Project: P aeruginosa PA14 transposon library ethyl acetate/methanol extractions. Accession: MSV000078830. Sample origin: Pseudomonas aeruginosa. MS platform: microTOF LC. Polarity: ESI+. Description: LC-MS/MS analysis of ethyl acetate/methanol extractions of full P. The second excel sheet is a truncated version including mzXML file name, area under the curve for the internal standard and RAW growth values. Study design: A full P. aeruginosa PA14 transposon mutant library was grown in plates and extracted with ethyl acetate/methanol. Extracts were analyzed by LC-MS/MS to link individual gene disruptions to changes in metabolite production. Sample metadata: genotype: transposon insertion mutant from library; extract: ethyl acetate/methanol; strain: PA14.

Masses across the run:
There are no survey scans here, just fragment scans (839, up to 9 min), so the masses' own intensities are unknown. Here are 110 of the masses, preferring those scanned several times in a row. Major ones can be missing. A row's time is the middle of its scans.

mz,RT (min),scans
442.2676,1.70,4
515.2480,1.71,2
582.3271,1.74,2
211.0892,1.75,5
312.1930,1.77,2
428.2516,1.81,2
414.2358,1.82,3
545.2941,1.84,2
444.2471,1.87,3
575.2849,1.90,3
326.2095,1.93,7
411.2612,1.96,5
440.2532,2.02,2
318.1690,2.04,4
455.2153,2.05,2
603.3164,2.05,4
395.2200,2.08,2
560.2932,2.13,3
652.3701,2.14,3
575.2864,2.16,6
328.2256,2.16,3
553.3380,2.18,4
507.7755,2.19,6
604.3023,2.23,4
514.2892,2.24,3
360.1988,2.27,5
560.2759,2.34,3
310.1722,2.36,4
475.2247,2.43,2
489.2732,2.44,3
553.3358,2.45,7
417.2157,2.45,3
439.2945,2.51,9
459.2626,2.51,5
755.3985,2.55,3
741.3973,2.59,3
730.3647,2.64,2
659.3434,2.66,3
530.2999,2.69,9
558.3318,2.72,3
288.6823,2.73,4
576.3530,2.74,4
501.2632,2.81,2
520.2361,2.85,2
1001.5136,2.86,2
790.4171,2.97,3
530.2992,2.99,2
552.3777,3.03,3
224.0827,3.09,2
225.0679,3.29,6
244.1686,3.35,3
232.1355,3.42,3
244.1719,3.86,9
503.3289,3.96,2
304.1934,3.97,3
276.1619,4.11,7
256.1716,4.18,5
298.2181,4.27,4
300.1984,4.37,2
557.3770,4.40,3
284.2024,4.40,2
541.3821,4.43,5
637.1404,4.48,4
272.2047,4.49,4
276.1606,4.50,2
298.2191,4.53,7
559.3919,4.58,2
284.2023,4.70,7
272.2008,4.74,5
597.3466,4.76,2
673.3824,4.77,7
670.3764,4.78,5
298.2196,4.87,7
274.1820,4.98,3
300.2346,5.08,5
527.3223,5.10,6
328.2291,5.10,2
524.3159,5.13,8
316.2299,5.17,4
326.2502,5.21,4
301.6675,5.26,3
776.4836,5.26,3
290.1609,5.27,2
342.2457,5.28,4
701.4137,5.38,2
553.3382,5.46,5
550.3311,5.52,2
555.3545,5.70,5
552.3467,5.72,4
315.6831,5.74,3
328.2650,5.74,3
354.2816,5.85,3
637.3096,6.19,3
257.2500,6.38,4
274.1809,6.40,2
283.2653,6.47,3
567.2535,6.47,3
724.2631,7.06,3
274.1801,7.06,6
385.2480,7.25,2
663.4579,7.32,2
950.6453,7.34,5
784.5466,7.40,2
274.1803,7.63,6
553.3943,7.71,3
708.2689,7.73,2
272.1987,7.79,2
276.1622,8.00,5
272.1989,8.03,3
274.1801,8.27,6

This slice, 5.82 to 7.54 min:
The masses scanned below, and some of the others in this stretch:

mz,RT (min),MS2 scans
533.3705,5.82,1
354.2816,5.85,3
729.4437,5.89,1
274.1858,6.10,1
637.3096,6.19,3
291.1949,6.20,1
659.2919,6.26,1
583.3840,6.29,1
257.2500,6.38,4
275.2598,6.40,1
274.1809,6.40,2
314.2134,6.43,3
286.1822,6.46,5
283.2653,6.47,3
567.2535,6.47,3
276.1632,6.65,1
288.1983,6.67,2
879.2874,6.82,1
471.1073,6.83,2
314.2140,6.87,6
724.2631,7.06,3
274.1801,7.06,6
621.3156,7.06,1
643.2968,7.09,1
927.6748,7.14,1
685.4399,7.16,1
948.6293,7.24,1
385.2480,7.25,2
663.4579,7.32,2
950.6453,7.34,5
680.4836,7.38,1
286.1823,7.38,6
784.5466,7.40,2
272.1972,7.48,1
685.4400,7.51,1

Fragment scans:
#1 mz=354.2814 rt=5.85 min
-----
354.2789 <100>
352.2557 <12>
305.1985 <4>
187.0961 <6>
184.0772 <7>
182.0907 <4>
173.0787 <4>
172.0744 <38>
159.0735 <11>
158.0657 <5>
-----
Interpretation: The ion is C24H36NO+. This scan alone may not settle the call.

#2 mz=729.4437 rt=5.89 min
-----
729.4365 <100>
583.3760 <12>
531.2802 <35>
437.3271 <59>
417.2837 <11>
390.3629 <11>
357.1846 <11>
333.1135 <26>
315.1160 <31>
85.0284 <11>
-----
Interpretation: Ion C36H66NaO13+, likely [M+Na]+ of C36H66O13; structure open. This scan alone may not settle the call. Estimated probability 0.78.
Possible structures for C36H66O13 [M+Na]+ (probability): CCCCCCCCCC(CC(=O)O)OC(=O)CC(CCCCCCCCC)OC1OC(C)C(O)C(O)C1OC1OC(C)C(O)C(O)C1O: 35%; other: 65%
Peak formulas, by exact mass: 729.4365: C36H66NaO13+ (precursor); 583.3760: C30H56NaO9+; 85.0284: C4H5O2+

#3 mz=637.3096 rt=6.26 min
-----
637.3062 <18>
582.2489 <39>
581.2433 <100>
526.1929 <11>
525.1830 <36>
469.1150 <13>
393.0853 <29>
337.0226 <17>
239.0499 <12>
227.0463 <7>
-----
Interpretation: Ion formula probably C23H46N6NaO13+. This scan alone may not settle the call. Estimated probability 0.77.
Peak formulas, by exact mass: 637.3062: C23H46N6NaO13+ (precursor); 581.2433: C19H38N6NaO13+; 469.1150: C11H22N6NaO13+

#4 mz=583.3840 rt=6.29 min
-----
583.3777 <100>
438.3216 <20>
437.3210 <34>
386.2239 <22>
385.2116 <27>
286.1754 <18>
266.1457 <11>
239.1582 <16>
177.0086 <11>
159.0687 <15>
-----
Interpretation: Ion C30H56NaO9+, likely [M+Na]+ of C30H56O9; structure open. Estimated probability 0.90. Class: Fatty Acyls. This scan alone may not settle the call.
Possible structures for C30H56O9 [M+Na]+ (probability): CCCCCCCCCC(CC(=O)O)OC(=O)CC(CCCCCCCCC)OC1OC(C)C(O)C(O)C1O: 45%; other: 55%
Peak formulas, by exact mass: 583.3777: C30H56NaO9+ (precursor); 437.3210: C24H46NaO5+

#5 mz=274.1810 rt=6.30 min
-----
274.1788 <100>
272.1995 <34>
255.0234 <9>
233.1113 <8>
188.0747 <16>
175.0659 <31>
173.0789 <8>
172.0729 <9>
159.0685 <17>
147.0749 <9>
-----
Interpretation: Ion formula probably C17H24NO2+. This scan alone may not settle the call.

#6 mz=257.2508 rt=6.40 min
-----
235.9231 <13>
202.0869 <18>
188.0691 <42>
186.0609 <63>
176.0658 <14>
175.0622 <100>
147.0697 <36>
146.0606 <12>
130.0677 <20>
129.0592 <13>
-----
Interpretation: Ion formula probably C16H33O2+. This scan alone may not settle the call. Much of the strong signal is not assigned to this ion.

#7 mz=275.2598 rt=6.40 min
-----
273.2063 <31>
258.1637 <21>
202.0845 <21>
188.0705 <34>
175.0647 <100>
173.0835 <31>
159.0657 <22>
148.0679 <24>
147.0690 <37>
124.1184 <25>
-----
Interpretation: Ion formula probably C16H35O3+. Another ion of the same compound would help confirm this.

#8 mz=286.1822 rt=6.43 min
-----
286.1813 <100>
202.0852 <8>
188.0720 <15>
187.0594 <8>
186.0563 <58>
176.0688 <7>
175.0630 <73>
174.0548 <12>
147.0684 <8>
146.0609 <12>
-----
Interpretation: Likely calcium adduct ion: CaC15H29NNa+. Estimated probability 0.79.

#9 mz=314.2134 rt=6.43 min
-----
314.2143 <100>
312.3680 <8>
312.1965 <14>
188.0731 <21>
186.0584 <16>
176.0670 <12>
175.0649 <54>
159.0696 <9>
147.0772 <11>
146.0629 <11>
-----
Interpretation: Ion C20H28NO2+, likely [M+H]+ of C20H27NO2; structure open. Much of the strong signal is not assigned to this ion.

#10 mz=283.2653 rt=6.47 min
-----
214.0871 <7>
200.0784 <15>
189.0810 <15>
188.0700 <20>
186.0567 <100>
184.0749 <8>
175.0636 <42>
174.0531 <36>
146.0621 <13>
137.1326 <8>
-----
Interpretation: Ion formula probably C18H35O2+. This scan alone may not settle the call. Much of the strong signal is not assigned to this ion.

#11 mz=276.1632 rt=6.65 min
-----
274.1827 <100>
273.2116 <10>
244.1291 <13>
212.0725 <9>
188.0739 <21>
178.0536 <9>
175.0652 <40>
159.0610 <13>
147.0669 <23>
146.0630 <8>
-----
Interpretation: Ion formula probably C16H22NO3+. This scan alone may not settle the call. Much of the strong signal is not assigned to this ion.

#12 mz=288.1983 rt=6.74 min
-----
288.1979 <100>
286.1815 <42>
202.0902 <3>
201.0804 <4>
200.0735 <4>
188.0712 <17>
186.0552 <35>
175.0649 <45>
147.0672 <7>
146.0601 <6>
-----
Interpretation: Likely calcium adduct ion: CaC17H30N+. Estimated probability 0.56.

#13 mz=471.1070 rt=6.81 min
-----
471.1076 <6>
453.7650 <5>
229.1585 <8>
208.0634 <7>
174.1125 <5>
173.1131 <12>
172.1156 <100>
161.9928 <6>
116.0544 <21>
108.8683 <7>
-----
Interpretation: Ion formula probably C26H16N4NaO4+. Another ion of the same compound would help confirm this.

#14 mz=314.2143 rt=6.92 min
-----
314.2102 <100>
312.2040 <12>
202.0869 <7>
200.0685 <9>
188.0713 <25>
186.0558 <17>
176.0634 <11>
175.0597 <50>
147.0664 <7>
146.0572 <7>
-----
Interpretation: Reads as metal adduct ion. Estimated probability 0.77.

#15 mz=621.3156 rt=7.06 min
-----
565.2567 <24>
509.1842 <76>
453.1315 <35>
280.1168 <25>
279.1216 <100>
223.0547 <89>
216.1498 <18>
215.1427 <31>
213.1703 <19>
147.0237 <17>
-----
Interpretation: Ion C33H51O7P2+, likely [M+H]+ of C33H50O7P2; structure open. This scan alone may not settle the call. Estimated probability 0.70.
Peak formulas, by exact mass: 509.1842: C25H35O7P2+; 215.1427: C15H19O+

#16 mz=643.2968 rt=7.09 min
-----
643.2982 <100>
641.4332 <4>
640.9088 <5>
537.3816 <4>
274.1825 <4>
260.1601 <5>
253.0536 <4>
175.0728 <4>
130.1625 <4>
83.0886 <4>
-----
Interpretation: Comes out with scan 15, and together they fit one molecule, C33H50O7P2, as [M+H]+ there and [M+Na]+ here. The ion is then C33H50NaO7P2+.

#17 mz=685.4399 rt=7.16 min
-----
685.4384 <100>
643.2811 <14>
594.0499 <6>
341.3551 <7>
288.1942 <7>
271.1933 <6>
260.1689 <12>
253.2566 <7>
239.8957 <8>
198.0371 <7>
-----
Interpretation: Ion formula probably C42H63NaO4P+. Another ion of the same compound would help confirm this.

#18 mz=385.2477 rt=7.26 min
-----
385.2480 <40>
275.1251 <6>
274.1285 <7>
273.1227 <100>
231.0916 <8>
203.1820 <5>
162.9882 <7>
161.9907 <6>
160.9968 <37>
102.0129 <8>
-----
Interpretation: Ion C19H37N4S2+, likely [M+H]+ of C19H36N4S2; structure open. This scan alone may not settle the call. Estimated probability 0.85.
Possible structures for C19H36N4S2 [M+H]+ (probability): 6-(dioctylamino)-1H-1,3,5-triazine-2,4-dithione, CCCCCCCCN(CCCCCCCC)c1nc(=S)[nH]c(=S)[nH]1: 14%; 4,6-bis(octylsulfanyl)-1,3,5-triazin-2-amine, CCCCCCCCSc1nc(N)nc(SCCCCCCCC)n1: 6%; 6-[bis(2-ethylhexyl)amino]-1H-1,3,5-triazine-2,4-dithione, CCCCC(CC)CN(CC(CC)CCCC)c1nc(=S)[nH]c(=S)[nH]1: 5%; other: 75%
Peak formulas, by exact mass: 385.2480: C19H37N4S2+ (precursor); 273.1227: C11H21N4S2+; 203.1820: C12H27S+

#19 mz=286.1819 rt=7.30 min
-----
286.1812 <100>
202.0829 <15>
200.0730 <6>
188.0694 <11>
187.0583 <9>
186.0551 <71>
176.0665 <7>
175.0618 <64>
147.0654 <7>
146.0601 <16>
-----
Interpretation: Likely calcium adduct ion: CaC15H29NNa+. Estimated probability 0.79.

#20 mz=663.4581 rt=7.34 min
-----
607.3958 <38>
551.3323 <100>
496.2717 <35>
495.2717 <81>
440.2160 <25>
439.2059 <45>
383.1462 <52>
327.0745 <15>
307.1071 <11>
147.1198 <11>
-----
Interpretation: [M+H]+ of C42H63O4P; best candidate, uncertain: Tris(2,4-di-tert-butylphenyl)phosphate, CC(C)(C)c1ccc(OP(=O)(Oc2ccc(C(C)(C)C)cc2C(C)(C)C)Oc2ccc(C(C)(C)C)cc2C(C)(C)C)c(C(C)(C)C)c1. Estimated probability 0.63. Class: Organic phosphoric acids and derivatives.
Possible structures for C42H63O4P [M+H]+ (probability): Tris(2,4-di-tert-butylphenyl)phosphate, CC(C)(C)c1ccc(OP(=O)(Oc2ccc(C(C)(C)C)cc2C(C)(C)C)Oc2ccc(C(C)(C)C)cc2C(C)(C)C)c(C(C)(C)C)c1: 63%; other: 37%
Peak formulas, by exact mass: 607.3958: C38H56O4P+; 551.3323: C34H48O4P+; 495.2717: C30H40O4P+; 439.2059: C26H32O4P+; 327.0745: C18H16O4P+; 307.1071: C16H20O4P+

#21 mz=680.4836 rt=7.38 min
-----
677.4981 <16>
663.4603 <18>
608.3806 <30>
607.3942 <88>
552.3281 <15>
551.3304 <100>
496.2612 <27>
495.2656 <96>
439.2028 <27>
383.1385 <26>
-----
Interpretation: Appears at about the same time as scan 20, and together they fit one molecule, C42H63O4P, as [M+H]+ there and [M+NH4]+ here. So this ion is probably C42H67NO4P+.
Peak formulas, by exact mass: 663.4603: C42H64O4P+; 608.3806: C37H55NO4P+; 607.3942: C38H56O4P+; 552.3281: C33H47NO4P+; 551.3304: C34H48O4P+; 496.2612: C29H39NO4P+; 495.2656: C30H40O4P+; 439.2028: C26H32O4P+; 383.1385: C22H24O4P+

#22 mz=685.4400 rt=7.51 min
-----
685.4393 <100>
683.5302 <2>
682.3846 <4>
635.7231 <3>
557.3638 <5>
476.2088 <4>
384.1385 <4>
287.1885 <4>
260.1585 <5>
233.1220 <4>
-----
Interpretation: Ion formula probably C42H63NaO4P+. Another ion of the same compound would help confirm this.

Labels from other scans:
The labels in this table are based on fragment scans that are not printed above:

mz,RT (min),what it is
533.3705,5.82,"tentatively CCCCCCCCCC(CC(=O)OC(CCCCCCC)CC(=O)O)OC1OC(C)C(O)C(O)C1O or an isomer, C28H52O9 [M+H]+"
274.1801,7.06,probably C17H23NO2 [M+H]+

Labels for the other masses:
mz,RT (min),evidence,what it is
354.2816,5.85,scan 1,probably C24H36NO+
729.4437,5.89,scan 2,probably C36H66O13 [M+Na]+
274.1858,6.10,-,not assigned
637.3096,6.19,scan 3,tentatively C23H46N6NaO13+
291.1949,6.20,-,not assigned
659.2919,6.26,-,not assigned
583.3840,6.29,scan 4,probably C30H56O9 [M+Na]+
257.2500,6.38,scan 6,tentatively C16H33O2+ (the spectrum may be mixed)
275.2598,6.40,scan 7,tentatively C16H35O3+
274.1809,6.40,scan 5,tentatively C17H24NO2+
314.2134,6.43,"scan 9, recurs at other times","probably C20H27NO2 [M+H]+ (the spectrum may be mixed) (perhaps background, or a peak's tail)"
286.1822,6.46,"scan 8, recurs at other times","probably a calcium adduct ion (perhaps background, or a peak's tail)"
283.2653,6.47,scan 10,tentatively C18H35O2+ (the spectrum may be mixed)
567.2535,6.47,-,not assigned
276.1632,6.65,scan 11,tentatively C16H22NO3+ (the spectrum may be mixed)
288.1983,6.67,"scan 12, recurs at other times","probably a calcium adduct ion (perhaps background, or a peak's tail)"
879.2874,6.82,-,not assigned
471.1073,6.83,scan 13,tentatively C26H16N4NaO4+
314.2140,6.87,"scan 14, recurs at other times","probably a metal adduct ion (perhaps background, or a peak's tail)"
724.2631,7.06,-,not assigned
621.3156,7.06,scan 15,probably C33H50O7P2 [M+H]+
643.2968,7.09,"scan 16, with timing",probably [M+Na]+ of the molecule that gives 621.3156 (C33H50O7P2)
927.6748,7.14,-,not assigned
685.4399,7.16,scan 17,tentatively C42H63NaO4P+
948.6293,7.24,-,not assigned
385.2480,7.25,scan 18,probably C19H36N4S2 [M+H]+
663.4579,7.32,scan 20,"tentatively Tris(2,4-di-tert-butylphenyl)phosphate, C42H63O4P [M+H]+, usually a lab contaminant"
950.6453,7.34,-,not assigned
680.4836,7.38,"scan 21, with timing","probably [M+NH4]+ of the molecule that gives 663.4579 (tentatively Tris(2,4-di-tert-butylphenyl)phosphate), usually a lab contaminant"
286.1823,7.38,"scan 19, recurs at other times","probably a calcium adduct ion (perhaps background, or a peak's tail)"
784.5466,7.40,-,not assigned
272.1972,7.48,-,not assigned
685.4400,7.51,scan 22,tentatively C42H63NaO4P+

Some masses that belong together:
- At 7.06 min, 2 masses probably come from one molecule, C33H50O7P2: 621.3156 [M+H]+ and 643.2968 [M+Na]+.
- At 7.32 min, 2 masses probably come from one molecule, tentatively Tris(2,4-di-tert-butylphenyl)phosphate (C42H63O4P), usually a lab contaminant: 663.4579 [M+H]+ and 680.4836 [M+NH4]+.